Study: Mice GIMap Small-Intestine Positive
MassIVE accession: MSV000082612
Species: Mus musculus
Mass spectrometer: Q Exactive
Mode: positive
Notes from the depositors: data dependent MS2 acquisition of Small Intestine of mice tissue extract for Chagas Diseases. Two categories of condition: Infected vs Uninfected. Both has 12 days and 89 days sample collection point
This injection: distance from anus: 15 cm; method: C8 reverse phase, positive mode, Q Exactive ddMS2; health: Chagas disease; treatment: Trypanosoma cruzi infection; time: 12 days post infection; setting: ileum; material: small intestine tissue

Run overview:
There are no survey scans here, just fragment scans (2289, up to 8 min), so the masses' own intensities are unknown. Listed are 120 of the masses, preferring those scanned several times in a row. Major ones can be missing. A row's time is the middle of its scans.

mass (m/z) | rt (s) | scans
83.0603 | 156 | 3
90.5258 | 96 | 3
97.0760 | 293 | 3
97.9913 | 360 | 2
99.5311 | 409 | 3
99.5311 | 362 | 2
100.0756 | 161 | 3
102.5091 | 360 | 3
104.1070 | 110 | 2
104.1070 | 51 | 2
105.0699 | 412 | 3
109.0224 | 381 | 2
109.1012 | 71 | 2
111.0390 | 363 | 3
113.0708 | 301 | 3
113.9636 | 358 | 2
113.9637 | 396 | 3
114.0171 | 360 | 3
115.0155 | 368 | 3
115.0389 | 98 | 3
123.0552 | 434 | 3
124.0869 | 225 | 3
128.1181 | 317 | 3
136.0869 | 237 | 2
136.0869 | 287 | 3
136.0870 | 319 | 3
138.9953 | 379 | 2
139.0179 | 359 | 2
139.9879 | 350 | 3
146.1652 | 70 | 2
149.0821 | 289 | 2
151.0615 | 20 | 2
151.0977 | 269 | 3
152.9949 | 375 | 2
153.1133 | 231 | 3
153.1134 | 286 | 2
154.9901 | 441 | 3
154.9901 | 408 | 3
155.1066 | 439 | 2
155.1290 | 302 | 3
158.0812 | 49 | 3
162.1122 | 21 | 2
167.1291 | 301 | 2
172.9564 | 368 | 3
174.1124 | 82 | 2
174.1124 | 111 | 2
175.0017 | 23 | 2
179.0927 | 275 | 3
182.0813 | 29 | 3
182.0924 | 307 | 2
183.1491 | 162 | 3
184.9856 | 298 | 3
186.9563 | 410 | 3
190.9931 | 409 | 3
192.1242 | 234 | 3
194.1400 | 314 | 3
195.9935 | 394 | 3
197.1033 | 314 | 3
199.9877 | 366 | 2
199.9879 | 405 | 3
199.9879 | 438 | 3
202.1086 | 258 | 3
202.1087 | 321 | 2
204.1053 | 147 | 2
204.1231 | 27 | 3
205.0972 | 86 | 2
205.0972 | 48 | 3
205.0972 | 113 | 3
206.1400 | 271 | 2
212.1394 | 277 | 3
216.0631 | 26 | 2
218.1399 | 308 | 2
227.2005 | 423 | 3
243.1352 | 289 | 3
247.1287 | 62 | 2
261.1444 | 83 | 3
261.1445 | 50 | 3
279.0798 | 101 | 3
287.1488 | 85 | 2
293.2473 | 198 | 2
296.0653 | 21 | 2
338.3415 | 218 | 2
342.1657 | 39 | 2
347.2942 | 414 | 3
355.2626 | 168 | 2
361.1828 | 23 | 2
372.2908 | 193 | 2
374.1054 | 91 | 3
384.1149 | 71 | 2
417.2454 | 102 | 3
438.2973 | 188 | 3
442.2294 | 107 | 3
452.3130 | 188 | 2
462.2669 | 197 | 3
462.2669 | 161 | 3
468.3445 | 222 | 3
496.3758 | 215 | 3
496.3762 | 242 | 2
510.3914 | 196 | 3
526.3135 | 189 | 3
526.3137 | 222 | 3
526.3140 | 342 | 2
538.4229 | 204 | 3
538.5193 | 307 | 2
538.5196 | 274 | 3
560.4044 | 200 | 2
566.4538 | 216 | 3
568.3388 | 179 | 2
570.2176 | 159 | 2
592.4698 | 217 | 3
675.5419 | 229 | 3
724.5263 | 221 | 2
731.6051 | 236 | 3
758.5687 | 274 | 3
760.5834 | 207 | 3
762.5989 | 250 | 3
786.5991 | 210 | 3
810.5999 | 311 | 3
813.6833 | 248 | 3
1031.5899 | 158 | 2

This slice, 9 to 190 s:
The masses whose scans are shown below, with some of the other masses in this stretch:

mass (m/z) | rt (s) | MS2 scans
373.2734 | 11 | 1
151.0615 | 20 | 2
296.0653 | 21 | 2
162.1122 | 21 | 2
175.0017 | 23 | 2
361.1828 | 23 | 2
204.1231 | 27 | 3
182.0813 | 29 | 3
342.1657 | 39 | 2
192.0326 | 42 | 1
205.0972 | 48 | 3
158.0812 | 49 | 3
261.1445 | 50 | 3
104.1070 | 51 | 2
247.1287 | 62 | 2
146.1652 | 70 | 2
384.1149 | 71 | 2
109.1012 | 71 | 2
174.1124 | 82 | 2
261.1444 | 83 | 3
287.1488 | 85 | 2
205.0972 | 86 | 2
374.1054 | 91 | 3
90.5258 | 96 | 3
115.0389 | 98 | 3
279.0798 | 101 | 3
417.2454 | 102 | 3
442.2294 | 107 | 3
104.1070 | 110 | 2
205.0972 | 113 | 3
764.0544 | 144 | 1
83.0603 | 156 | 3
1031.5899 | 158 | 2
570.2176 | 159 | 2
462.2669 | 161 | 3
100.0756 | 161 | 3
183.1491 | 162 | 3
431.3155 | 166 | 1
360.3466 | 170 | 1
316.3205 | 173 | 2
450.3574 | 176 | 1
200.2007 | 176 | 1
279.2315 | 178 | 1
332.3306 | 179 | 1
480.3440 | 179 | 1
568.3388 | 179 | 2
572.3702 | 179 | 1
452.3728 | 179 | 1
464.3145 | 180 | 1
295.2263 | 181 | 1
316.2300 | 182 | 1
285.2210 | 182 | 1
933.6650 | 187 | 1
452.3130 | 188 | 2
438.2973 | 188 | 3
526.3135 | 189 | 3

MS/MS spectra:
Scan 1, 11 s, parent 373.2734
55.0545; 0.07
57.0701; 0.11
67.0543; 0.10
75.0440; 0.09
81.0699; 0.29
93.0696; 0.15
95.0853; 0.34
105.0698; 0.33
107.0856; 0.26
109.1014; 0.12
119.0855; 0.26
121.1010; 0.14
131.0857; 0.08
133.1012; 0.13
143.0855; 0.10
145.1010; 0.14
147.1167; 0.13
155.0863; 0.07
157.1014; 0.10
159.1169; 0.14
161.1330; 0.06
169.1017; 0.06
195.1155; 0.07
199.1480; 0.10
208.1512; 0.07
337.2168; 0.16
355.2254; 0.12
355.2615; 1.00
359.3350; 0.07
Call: Composition C24H37O3+; not identified further. Likely class: Steroids and steroid derivatives.
Peaks: m/z 55.0545 C4H7+ | m/z 57.0701 C4H9+ | m/z 67.0543 C5H7+ | m/z 75.0440 C3H7O2+ | m/z 81.0699 C6H9+ | m/z 93.0696 C7H9+ | m/z 95.0853 C7H11+ | m/z 105.0698 C8H9+ | m/z 107.0856 C8H11+ | m/z 109.1014 C8H13+ | m/z 119.0855 C9H11+ | m/z 121.1010 C9H13+ | m/z 131.0857 C10H11+ | m/z 133.1012 C10H13+ | m/z 143.0855 C11H11+ | m/z 145.1010 C11H13+ | m/z 147.1167 C11H15+ | m/z 155.0863 C12H11+ | m/z 157.1014 C12H13+ | m/z 159.1169 C12H15+ | m/z 161.1330 C12H17+ | m/z 169.1017 C13H13+ | m/z 199.1480 C15H19+

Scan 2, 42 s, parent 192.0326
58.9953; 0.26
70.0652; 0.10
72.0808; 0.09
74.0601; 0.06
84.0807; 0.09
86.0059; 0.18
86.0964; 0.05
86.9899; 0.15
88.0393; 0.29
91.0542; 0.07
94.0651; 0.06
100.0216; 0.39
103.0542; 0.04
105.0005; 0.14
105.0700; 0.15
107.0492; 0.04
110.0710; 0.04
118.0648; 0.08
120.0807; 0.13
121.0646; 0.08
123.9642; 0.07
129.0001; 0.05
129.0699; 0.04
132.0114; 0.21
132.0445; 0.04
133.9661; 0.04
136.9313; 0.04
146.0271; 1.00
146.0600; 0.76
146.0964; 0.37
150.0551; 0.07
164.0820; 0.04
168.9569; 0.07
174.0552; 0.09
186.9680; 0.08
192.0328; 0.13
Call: C6H10NO4S+; most likely C6H9NO4S as [M+H]+. No structure assigned. Likely class: Carboxylic acids and derivatives.
Peaks: m/z 58.9953 C2H3S+ | m/z 70.0652 C4H8N+ | m/z 72.0808 C4H10N+ | m/z 74.0601 C3H8NO+ | m/z 84.0807 C5H10N+ | m/z 86.0059 C3H4NS+ | m/z 86.9899 C3H3OS+ | m/z 88.0393 C3H6NO2+ | m/z 94.0651 C6H8N+ (loss of H2O4S) | m/z 100.0216 C4H6NS+ (loss of C2H4O4) | m/z 105.0005 C3H5O2S+ (loss of C3H5NO2) | m/z 129.0001 C5H5O2S+ (loss of CH5NO2) | m/z 132.0114 C4H6NO2S+ (loss of C2H4O2) | m/z 146.0271 C5H8NO2S+ (loss of CH2O2) | m/z 192.0328 C6H10NO4S+ precursor

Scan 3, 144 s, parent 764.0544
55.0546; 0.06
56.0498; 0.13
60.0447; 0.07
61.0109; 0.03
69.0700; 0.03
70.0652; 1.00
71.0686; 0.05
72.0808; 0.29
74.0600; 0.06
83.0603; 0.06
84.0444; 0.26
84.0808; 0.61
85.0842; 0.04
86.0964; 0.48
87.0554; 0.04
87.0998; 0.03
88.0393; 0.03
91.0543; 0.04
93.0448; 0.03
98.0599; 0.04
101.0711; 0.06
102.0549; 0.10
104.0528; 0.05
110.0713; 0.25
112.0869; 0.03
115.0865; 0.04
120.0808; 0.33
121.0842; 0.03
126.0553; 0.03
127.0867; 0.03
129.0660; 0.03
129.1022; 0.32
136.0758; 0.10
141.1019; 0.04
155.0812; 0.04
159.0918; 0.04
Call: By mass alone: 136.0758 C8H10NO+, 129.1022 C6H13N2O+, 120.0808 C8H10N+, 110.0713 C5H8N3+, 102.0549 C4H8NO2+, 101.0711 C4H9N2O+, 86.0964 C5H12N+, 84.0808 C5H10N+, 84.0444 C4H6NO+, 83.0603 C4H7N2+, 74.0600 C3H8NO+, 72.0808 C4H10N+, 70.0652 C4H8N+, 60.0447 C2H6NO+, 56.0498 C3H6N+, 55.0546 C4H7+. Possible markers: 120.0808 (phenylalanine immonium), 110.0713 (histidine immonium), 86.0964 (leucine or isoleucine immonium).

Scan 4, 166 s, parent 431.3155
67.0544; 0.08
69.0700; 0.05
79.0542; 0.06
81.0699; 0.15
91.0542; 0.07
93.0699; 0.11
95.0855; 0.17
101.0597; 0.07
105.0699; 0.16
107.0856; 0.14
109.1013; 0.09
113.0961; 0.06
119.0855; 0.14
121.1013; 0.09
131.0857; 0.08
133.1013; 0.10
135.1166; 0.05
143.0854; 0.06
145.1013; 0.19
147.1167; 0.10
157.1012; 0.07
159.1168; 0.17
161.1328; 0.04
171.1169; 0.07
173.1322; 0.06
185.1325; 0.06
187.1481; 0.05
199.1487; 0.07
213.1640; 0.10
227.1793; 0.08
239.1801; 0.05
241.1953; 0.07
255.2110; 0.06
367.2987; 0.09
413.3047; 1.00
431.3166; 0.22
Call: Composition C27H43O4+; not identified further. Likely class: Steroids and steroid derivatives.
Peaks: m/z 67.0544 C5H7+ | m/z 69.0700 C5H9+ | m/z 79.0542 C6H7+ | m/z 81.0699 C6H9+ | m/z 91.0542 C7H7+ | m/z 93.0699 C7H9+ | m/z 95.0855 C7H11+ | m/z 101.0597 C5H9O2+ | m/z 105.0699 C8H9+ | m/z 107.0856 C8H11+ | m/z 109.1013 C8H13+ | m/z 113.0961 C7H13O+ | m/z 119.0855 C9H11+ | m/z 121.1013 C9H13+ | m/z 131.0857 C10H11+ | m/z 133.1013 C10H13+ | m/z 135.1166 C10H15+ | m/z 143.0854 C11H11+ | m/z 145.1013 C11H13+ | m/z 147.1167 C11H15+ | m/z 157.1012 C12H13+ | m/z 159.1168 C12H15+ | m/z 161.1328 C12H17+ | m/z 171.1169 C13H15+ | m/z 173.1322 C13H17+ | m/z 185.1325 C14H17+ | m/z 187.1481 C14H19+ | m/z 199.1487 C15H19+ | m/z 213.1640 C16H21+ | m/z 227.1793 C17H23+ | m/z 239.1801 C18H23+ | m/z 241.1953 C18H25+ | m/z 255.2110 C19H27+ | m/z 367.2987 C26H39O+ (loss of CH2O2 + H2O) | m/z 413.3047 C27H41O3+ (loss of H2O) | m/z 431.3166 C27H43O4+ precursor

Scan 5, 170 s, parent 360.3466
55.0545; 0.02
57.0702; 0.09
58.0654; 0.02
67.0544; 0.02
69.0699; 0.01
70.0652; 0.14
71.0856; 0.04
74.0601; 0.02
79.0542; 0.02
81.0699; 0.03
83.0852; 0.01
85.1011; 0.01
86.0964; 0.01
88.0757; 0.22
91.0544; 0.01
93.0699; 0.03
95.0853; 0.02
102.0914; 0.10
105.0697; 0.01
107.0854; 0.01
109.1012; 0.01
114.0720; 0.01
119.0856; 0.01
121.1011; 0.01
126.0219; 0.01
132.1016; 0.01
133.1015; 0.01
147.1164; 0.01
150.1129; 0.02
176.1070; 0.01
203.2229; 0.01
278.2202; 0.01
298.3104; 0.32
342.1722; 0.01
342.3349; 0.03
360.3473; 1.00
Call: Precursor ion composition C21H46NO3+; no structure assigned.
Peaks: m/z 55.0545 C4H7+ | m/z 57.0702 C4H9+ | m/z 58.0654 C3H8N+ | m/z 67.0544 C5H7+ | m/z 70.0652 C4H8N+ | m/z 71.0856 C5H11+ | m/z 74.0601 C3H8NO+ | m/z 79.0542 C6H7+ | m/z 81.0699 C6H9+ | m/z 88.0757 C4H10NO+ | m/z 93.0699 C7H9+ | m/z 95.0853 C7H11+ | m/z 102.0914 C5H12NO+ | m/z 150.1129 C6H16NO3+ | m/z 298.3104 C19H40NO+ (loss of C2H6O2) | m/z 360.3473 C21H46NO3+ precursor

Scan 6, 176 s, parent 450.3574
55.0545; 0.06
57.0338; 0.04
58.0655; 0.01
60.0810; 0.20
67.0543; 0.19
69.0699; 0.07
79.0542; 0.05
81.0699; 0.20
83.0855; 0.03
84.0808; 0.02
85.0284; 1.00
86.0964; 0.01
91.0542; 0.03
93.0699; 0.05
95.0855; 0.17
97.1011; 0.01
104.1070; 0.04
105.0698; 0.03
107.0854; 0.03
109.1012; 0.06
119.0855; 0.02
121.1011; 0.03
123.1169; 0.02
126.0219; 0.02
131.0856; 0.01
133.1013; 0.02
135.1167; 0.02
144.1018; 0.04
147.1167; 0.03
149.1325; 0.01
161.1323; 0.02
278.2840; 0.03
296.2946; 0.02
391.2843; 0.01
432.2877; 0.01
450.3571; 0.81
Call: Level 3: CAR 20:3 | C27H47NO4 | [M+H]+. The chain is known only by its carbons and double bonds.
Peaks: m/z 55.0545 C4H7+ | m/z 60.0810 C3H10N+ | m/z 67.0543 C5H7+ | m/z 69.0699 C5H9+ | m/z 79.0542 C6H7+ | m/z 81.0699 C6H9+ | m/z 85.0284 C4H5O2+ | m/z 93.0699 C7H9+ | m/z 95.0855 C7H11+ | m/z 109.1012 C8H13+ | m/z 144.1018 C7H14NO2+ | m/z 450.3571 C27H48NO4+ precursor

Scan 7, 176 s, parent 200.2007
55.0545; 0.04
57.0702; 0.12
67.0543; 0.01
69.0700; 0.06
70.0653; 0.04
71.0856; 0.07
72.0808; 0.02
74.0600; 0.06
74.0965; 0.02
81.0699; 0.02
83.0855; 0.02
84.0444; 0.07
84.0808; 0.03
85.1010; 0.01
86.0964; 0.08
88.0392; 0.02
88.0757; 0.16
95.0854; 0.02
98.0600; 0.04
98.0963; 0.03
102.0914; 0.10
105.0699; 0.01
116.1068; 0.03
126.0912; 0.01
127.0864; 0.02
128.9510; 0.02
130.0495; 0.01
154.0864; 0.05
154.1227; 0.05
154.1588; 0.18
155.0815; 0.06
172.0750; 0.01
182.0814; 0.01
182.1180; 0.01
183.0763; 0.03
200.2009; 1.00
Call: C12H26NO+; most likely C12H25NO as [M+H]+. No structure assigned.
Peaks: m/z 55.0545 C4H7+ | m/z 57.0702 C4H9+ | m/z 67.0543 C5H7+ | m/z 69.0700 C5H9+ | m/z 70.0653 C4H8N+ | m/z 71.0856 C5H11+ | m/z 72.0808 C4H10N+ | m/z 74.0600 C3H8NO+ | m/z 74.0965 C4H12N+ | m/z 81.0699 C6H9+ | m/z 83.0855 C6H11+ | m/z 84.0808 C5H10N+ | m/z 85.1010 C6H13+ | m/z 86.0964 C5H12N+ | m/z 88.0757 C4H10NO+ | m/z 95.0854 C7H11+ | m/z 98.0963 C6H12N+ | m/z 102.0914 C5H12NO+ (loss of C7H14) | m/z 116.1068 C6H14NO+ (loss of C6H12) | m/z 154.1588 C10H20N+ (loss of C2H6O) | m/z 200.2009 C12H26NO+ precursor
Ranked candidates for C12H25NO [M+H]+: Dodecanamide, CCCCCCCCCCCC(N)=O, p=0.44 | other, p=0.56

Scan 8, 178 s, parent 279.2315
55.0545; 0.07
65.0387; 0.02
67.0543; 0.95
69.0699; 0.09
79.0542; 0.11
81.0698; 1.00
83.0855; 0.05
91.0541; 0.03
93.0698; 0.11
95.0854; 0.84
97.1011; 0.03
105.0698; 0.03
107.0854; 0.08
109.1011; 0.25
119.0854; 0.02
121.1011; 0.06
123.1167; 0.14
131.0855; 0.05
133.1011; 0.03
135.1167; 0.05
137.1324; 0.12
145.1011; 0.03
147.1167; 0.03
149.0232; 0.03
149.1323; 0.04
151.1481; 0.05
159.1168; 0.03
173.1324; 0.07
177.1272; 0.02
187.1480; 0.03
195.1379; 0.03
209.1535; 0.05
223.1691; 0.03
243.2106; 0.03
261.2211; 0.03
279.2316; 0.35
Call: Composition C18H31O2+; not identified further. Likely class: Fatty Acyls.
Peaks: m/z 55.0545 C4H7+ | m/z 67.0543 C5H7+ | m/z 69.0699 C5H9+ | m/z 79.0542 C6H7+ | m/z 81.0698 C6H9+ | m/z 83.0855 C6H11+ | m/z 93.0698 C7H9+ | m/z 95.0854 C7H11+ | m/z 107.0854 C8H11+ | m/z 109.1011 C8H13+ | m/z 121.1011 C9H13+ | m/z 123.1167 C9H15+ | m/z 131.0855 C10H11+ | m/z 135.1167 C10H15+ | m/z 137.1324 C10H17+ | m/z 149.1323 C11H17+ | m/z 151.1481 C11H19+ | m/z 209.1535 C13H21O2+ (loss of C5H10) | m/z 279.2316 C18H31O2+ precursor

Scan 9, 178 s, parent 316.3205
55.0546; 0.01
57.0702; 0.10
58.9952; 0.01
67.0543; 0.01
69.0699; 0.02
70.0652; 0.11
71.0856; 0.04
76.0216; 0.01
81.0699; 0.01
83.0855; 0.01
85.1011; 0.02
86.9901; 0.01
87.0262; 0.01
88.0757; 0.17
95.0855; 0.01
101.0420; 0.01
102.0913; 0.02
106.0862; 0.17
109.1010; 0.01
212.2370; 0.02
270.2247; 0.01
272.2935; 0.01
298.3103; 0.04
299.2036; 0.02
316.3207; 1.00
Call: Level 3: related to the [M+H]+ ion of Lauryldiethanolamine, CCCCCCCCCCCCN(CCO)CCO, with +C3H6 (+42.0470 Da). Likely C19H41NO2, observed as [M+H]+. Suggests C3H6 more (longer chain). The formula is firmer than the structure.
Peaks: m/z 55.0546 C4H7+ | m/z 57.0702 C4H9+ | m/z 69.0699 C5H9+ | m/z 70.0652 C4H8N+ | m/z 71.0856 C5H11+ | m/z 85.1011 C6H13+ | m/z 88.0757 C4H10NO+ | m/z 102.0913 C5H12NO+ | m/z 106.0862 C4H12NO2+ | m/z 212.2370 C14H30N+ | m/z 298.3103 C19H40NO+ (loss of H2O) | m/z 316.3207 C19H42NO2+ precursor

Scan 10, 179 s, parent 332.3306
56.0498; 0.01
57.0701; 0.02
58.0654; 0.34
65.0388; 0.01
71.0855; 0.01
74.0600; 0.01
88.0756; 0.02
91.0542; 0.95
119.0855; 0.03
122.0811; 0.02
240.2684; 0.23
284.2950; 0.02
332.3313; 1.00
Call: Composition C23H42N+; not identified further. Likely class: Benzene and substituted derivatives.
Peaks: m/z 58.0654 C3H8N+ | m/z 91.0542 C7H7+ | m/z 240.2684 C16H34N+ (loss of C7H8) | m/z 332.3313 C23H42N+ precursor

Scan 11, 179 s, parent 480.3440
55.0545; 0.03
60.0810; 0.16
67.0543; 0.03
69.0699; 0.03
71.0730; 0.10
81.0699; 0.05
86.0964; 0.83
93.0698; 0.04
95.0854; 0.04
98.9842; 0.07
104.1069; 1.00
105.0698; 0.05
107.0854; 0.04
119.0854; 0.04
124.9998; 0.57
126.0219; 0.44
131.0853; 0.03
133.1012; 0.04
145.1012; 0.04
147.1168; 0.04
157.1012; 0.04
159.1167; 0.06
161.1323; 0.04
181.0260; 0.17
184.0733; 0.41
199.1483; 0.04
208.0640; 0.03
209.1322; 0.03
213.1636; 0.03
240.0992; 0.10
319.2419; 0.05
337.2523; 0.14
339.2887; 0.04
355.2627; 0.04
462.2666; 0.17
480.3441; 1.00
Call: C24H51NO6P+; most likely C24H50NO6P as [M+H]+. No structure assigned. Likely class: Glycerophospholipids.
Peaks: m/z 60.0810 C3H10N+ | m/z 81.0699 C6H9+ | m/z 86.0964 C5H12N+ | m/z 95.0854 C7H11+ | m/z 98.9842 H4O4P+ | m/z 104.1069 C5H14NO+ | m/z 105.0698 C8H9+ | m/z 107.0854 C8H11+ | m/z 119.0854 C9H11+ | m/z 124.9998 C2H6O4P+ | m/z 145.1012 C11H13+ | m/z 147.1168 C11H15+ | m/z 159.1167 C12H15+ | m/z 181.0260 C5H10O5P+ | m/z 184.0733 C5H15NO4P+ | m/z 240.0992 C8H19NO5P+ | m/z 480.3441 C24H51NO6P+ precursor

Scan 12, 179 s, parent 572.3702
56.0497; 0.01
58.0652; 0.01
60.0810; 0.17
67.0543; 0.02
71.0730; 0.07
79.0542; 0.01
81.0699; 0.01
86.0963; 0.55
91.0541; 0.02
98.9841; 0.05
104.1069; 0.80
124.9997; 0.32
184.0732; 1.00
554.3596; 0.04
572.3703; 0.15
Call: lysophosphatidylcholine; LPC 22:4; C30H54NO7P; [M+H]+. Double-bond position and branching are not determined.
Peaks: m/z 60.0810 C3H10N+ | m/z 86.0963 C5H12N+ | m/z 98.9841 H4O4P+ | m/z 104.1069 C5H14NO+ | m/z 124.9997 C2H6O4P+ | m/z 184.0732 C5H15NO4P+ | m/z 554.3596 C30H53NO6P+ (loss of H2O) | m/z 572.3703 C30H55NO7P+ precursor

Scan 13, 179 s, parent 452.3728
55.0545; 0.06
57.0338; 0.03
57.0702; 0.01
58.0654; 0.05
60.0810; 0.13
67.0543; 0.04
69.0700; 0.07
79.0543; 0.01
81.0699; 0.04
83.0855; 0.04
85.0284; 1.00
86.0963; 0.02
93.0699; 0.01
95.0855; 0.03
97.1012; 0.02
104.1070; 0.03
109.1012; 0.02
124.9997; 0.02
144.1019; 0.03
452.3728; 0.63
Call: Composition C27H50NO4+; not identified further. Likely class: Fatty Acyls.
Peaks: m/z 55.0545 C4H7+ | m/z 58.0654 C3H8N+ | m/z 60.0810 C3H10N+ | m/z 69.0700 C5H9+ | m/z 81.0699 C6H9+ | m/z 85.0284 C4H5O2+ | m/z 452.3728 C27H50NO4+ precursor

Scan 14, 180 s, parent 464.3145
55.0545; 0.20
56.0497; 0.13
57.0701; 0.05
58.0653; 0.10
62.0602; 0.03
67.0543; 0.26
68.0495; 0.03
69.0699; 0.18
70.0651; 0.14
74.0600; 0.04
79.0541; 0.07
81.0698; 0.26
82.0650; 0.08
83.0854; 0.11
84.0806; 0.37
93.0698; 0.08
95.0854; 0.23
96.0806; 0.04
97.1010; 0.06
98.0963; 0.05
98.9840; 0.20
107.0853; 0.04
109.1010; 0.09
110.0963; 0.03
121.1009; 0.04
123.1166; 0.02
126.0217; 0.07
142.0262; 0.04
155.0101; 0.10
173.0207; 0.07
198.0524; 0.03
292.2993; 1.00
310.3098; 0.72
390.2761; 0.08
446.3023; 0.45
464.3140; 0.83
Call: C23H47NO6P+; most likely C23H46NO6P as [M+H]+. No structure assigned. Likely class: Glycerophospholipids.
Peaks: m/z 55.0545 C4H7+ | m/z 56.0497 C3H6N+ | m/z 57.0701 C4H9+ | m/z 58.0653 C3H8N+ | m/z 67.0543 C5H7+ | m/z 69.0699 C5H9+ | m/z 70.0651 C4H8N+ | m/z 74.0600 C3H8NO+ | m/z 79.0541 C6H7+ | m/z 81.0698 C6H9+ | m/z 82.0650 C5H8N+ | m/z 83.0854 C6H11+ | m/z 84.0806 C5H10N+ | m/z 93.0698 C7H9+ | m/z 95.0854 C7H11+ | m/z 96.0806 C6H10N+ | m/z 97.1010 C7H13+ | m/z 98.0963 C6H12N+ | m/z 98.9840 H4O4P+ | m/z 107.0853 C8H11+ | m/z 109.1010 C8H13+ | m/z 155.0101 C3H8O5P+ | m/z 173.0207 C3H10O6P+ | m/z 292.2993 C20H38N+ | m/z 310.3098 C20H40NO+ | m/z 390.2761 C20H41NO4P+ (loss of C3H6O2) | m/z 446.3023 C23H45NO5P+ (loss of H2O) | m/z 464.3140 C23H47NO6P+ precursor
Ranked candidates for C23H46NO6P [M+H]+: CCCCCC=CCC=CCCCCCCCCNCCOP(=O)(O)OCC(O)CO (in silico), p=0.13 | other, p=0.87

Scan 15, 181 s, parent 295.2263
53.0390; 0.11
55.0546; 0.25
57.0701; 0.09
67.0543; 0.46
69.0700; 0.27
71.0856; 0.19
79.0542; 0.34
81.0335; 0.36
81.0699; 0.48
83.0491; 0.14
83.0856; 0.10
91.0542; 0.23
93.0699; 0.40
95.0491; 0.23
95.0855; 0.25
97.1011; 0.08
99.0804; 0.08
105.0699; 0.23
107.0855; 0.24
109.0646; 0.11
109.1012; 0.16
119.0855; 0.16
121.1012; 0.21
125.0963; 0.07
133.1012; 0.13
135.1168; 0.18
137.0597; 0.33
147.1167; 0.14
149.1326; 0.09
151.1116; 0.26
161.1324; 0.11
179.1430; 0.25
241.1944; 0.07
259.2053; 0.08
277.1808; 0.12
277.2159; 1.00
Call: Composition C18H31O3+; not identified further.
Peaks: m/z 53.0390 C4H5+ | m/z 55.0546 C4H7+ | m/z 57.0701 C4H9+ | m/z 67.0543 C5H7+ | m/z 69.0700 C5H9+ | m/z 71.0856 C5H11+ | m/z 79.0542 C6H7+ | m/z 81.0335 C5H5O+ | m/z 81.0699 C6H9+ | m/z 83.0491 C5H7O+ | m/z 83.0856 C6H11+ | m/z 91.0542 C7H7+ | m/z 93.0699 C7H9+ | m/z 95.0491 C6H7O+ | m/z 95.0855 C7H11+ | m/z 97.1011 C7H13+ | m/z 99.0804 C6H11O+ | m/z 105.0699 C8H9+ | m/z 107.0855 C8H11+ | m/z 109.0646 C7H9O+ | m/z 109.1012 C8H13+ | m/z 119.0855 C9H11+ | m/z 121.1012 C9H13+ | m/z 125.0963 C8H13O+ | m/z 133.1012 C10H13+ | m/z 135.1168 C10H15+ | m/z 137.0597 C8H9O2+ | m/z 147.1167 C11H15+ | m/z 149.1326 C11H17+ | m/z 151.1116 C10H15O+ | m/z 161.1324 C12H17+ | m/z 179.1430 C12H19O+ | m/z 241.1944 C18H25+ (loss of 3 H2O) | m/z 259.2053 C18H27O+ (loss of 2 H2O) | m/z 277.2159 C18H29O2+ (loss of H2O)

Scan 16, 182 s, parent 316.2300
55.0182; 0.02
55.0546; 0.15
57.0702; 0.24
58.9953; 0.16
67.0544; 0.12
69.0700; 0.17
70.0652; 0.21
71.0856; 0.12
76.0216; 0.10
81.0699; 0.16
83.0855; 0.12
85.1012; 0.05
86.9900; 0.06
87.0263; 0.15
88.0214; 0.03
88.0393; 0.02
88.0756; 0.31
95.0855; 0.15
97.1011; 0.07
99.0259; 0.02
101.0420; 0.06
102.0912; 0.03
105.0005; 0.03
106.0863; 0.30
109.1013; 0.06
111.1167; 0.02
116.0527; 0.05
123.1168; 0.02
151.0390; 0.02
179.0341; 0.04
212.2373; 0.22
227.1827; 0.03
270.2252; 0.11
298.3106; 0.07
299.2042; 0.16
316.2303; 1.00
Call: Tentative composition C17H34NO2S+.
Peaks: m/z 55.0182 C3H3O+ | m/z 55.0546 C4H7+ | m/z 57.0702 C4H9+ | m/z 58.9953 C2H3S+ | m/z 67.0544 C5H7+ | m/z 69.0700 C5H9+ | m/z 70.0652 C4H8N+ | m/z 71.0856 C5H11+ | m/z 76.0216 C2H6NS+ | m/z 81.0699 C6H9+ | m/z 83.0855 C6H11+ | m/z 85.1012 C6H13+ | m/z 86.9900 C3H3OS+ | m/z 87.0263 C4H7S+ | m/z 88.0214 C3H6NS+ | m/z 88.0393 C3H6NO2+ | m/z 88.0756 C4H10NO+ | m/z 95.0855 C7H11+ | m/z 97.1011 C7H13+ | m/z 99.0259 C5H7S+ | m/z 101.0420 C5H9S+ | m/z 102.0912 C5H12NO+ | m/z 105.0005 C3H5O2S+ | m/z 106.0863 C4H12NO2+ | m/z 109.1013 C8H13+ | m/z 111.1167 C8H15+ | m/z 116.0527 C5H10NS+ | m/z 123.1168 C9H15+ | m/z 212.2373 C14H30N+ | m/z 227.1827 C14H27S+ (loss of C3H7NO2) | m/z 270.2252 C16H32NS+ (loss of CH2O2) | m/z 299.2042 C17H31O2S+ (loss of NH3) | m/z 316.2303 C17H34NO2S+ precursor
Ranked candidates for C17H33NO2S [M+H]+: 2-tridecyl-1,3-thiazolidine-4-carboxylic acid, CCCCCCCCCCCCCC1NC(C(=O)O)CS1, p=0.45 | other, p=0.55

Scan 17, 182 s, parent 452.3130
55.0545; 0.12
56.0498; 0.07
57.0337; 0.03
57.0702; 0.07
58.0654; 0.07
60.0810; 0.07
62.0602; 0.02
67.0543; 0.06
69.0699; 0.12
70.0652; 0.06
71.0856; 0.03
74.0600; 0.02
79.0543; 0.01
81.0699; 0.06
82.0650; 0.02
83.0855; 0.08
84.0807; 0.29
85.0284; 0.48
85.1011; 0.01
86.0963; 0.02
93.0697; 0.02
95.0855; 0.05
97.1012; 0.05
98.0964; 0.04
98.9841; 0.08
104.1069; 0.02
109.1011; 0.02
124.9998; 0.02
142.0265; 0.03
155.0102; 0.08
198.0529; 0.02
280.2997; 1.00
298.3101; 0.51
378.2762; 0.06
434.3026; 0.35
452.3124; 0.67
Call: Lipid LPE O-17:1 (C22H46NO6P, [M+H]+); chains and positions are not fixed.
Peaks: m/z 55.0545 C4H7+ | m/z 56.0498 C3H6N+ | m/z 57.0702 C4H9+ | m/z 58.0654 C3H8N+ | m/z 60.0810 C3H10N+ | m/z 67.0543 C5H7+ | m/z 69.0699 C5H9+ | m/z 70.0652 C4H8N+ | m/z 81.0699 C6H9+ | m/z 83.0855 C6H11+ | m/z 84.0807 C5H10N+ | m/z 85.0284 C4H5O2+ | m/z 95.0855 C7H11+ | m/z 97.1012 C7H13+ | m/z 98.9841 H4O4P+ | m/z 155.0102 C3H8O5P+ | m/z 280.2997 C19H38N+ | m/z 298.3101 C19H40NO+ | m/z 378.2762 C19H41NO4P+ (loss of C3H6O2) | m/z 434.3026 C22H45NO5P+ (loss of H2O) | m/z 452.3124 C22H47NO6P+ precursor

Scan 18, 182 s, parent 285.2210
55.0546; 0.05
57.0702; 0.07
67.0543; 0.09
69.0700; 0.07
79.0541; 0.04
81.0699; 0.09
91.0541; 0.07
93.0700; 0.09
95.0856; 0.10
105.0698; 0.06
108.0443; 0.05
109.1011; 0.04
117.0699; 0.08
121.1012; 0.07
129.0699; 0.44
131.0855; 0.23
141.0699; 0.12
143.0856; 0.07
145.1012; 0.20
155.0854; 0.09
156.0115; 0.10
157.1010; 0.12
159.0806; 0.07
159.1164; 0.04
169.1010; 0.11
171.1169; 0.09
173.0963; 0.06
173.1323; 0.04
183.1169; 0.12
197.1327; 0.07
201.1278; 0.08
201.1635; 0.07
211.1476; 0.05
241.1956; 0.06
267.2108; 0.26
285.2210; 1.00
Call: Composition C20H29O+; not identified further.
Peaks: m/z 55.0546 C4H7+ | m/z 57.0702 C4H9+ | m/z 67.0543 C5H7+ | m/z 69.0700 C5H9+ | m/z 79.0541 C6H7+ | m/z 81.0699 C6H9+ | m/z 91.0541 C7H7+ | m/z 93.0700 C7H9+ | m/z 95.0856 C7H11+ | m/z 105.0698 C8H9+ | m/z 109.1011 C8H13+ | m/z 117.0699 C9H9+ | m/z 121.1012 C9H13+ | m/z 129.0699 C10H9+ | m/z 131.0855 C10H11+ | m/z 141.0699 C11H9+ | m/z 143.0856 C11H11+ | m/z 145.1012 C11H13+ | m/z 155.0854 C12H11+ | m/z 157.1010 C12H13+ | m/z 159.0806 C11H11O+ | m/z 159.1164 C12H15+ | m/z 169.1010 C13H13+ | m/z 171.1169 C13H15+ | m/z 173.0963 C12H13O+ | m/z 173.1323 C13H17+ | m/z 183.1169 C14H15+ | m/z 197.1327 C15H17+ (loss of C5H12O) | m/z 201.1278 C14H17O+ (loss of C6H12) | m/z 201.1635 C15H21+ (loss of C5H8O) | m/z 211.1476 C16H19+ (loss of C4H10O) | m/z 241.1956 C18H25+ (loss of C2H4O) | m/z 267.2108 C20H27+ (loss of H2O) | m/z 285.2210 C20H29O+ precursor

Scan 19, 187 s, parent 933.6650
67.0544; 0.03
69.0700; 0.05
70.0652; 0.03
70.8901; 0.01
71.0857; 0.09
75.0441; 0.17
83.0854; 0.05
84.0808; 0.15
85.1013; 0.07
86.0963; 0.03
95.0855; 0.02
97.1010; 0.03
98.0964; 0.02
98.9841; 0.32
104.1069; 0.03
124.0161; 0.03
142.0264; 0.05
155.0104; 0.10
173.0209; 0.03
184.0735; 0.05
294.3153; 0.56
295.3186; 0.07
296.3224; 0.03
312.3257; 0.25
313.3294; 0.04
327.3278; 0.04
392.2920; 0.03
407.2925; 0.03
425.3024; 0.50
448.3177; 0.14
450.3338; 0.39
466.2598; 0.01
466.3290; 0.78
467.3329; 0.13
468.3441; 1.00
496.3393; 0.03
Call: By mass alone: 85.1013 C6H13+, 84.0808 C5H10N+, 75.0441 C3H7O2+, 71.0857 C5H11+. Possible markers: 84.0808 (lysine or pipecolate immonium).

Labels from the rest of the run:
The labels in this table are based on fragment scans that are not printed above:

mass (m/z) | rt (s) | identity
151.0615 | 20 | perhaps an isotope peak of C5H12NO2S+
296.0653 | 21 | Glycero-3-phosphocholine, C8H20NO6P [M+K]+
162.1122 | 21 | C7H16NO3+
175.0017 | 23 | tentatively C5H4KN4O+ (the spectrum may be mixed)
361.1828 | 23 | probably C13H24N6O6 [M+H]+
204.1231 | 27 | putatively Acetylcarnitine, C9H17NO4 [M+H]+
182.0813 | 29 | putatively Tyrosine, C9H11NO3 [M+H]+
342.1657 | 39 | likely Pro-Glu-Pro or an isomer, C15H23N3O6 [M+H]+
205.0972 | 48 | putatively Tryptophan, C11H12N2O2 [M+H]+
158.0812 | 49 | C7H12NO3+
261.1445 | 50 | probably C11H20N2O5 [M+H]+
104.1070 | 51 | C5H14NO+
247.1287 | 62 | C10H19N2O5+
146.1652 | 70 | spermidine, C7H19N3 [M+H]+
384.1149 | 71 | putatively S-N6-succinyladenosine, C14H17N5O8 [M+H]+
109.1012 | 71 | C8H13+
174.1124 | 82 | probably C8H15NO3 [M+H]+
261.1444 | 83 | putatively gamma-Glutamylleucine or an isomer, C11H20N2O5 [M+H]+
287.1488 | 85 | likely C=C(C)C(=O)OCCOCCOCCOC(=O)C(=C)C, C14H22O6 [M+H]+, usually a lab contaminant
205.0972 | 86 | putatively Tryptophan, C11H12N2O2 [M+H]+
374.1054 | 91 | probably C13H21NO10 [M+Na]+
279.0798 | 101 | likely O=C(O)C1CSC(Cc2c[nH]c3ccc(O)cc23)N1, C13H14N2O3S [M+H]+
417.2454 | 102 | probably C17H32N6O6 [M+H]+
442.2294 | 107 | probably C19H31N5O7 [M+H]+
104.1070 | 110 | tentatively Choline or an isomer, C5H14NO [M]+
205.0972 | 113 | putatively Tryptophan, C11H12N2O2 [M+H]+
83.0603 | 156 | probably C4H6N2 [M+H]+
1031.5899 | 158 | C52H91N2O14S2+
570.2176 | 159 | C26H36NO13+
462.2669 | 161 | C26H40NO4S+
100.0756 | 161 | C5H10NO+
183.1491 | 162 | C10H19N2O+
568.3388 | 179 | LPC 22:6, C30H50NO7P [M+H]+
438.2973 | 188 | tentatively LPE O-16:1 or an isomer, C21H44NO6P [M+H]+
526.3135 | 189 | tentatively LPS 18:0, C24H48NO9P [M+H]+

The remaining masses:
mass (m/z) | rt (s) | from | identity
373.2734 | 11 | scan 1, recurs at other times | C24H37O3+ (perhaps background, or a peak's tail)
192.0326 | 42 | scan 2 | probably C6H9NO4S [M+H]+
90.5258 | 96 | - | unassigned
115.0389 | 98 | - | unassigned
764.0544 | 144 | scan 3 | unassigned
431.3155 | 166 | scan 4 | C27H43O4+
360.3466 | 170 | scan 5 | C21H46NO3+
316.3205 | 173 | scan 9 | probably C19H41NO2 [M+H]+
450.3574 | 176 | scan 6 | CAR 20:3, C27H47NO4 [M+H]+
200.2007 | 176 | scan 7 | probably C12H25NO [M+H]+
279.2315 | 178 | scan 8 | C18H31O2+
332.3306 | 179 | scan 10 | C23H42N+
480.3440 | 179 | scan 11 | probably C24H50NO6P [M+H]+
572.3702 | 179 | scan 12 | LPC 22:4, C30H54NO7P [M+H]+
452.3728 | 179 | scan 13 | C27H50NO4+
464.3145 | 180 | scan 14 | probably C23H46NO6P [M+H]+
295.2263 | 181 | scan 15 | C18H31O3+
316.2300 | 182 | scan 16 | tentatively C17H34NO2S+
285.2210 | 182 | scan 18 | C20H29O+
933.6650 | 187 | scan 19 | unassigned
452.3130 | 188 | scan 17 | LPE O-17:1, C22H46NO6P [M+H]+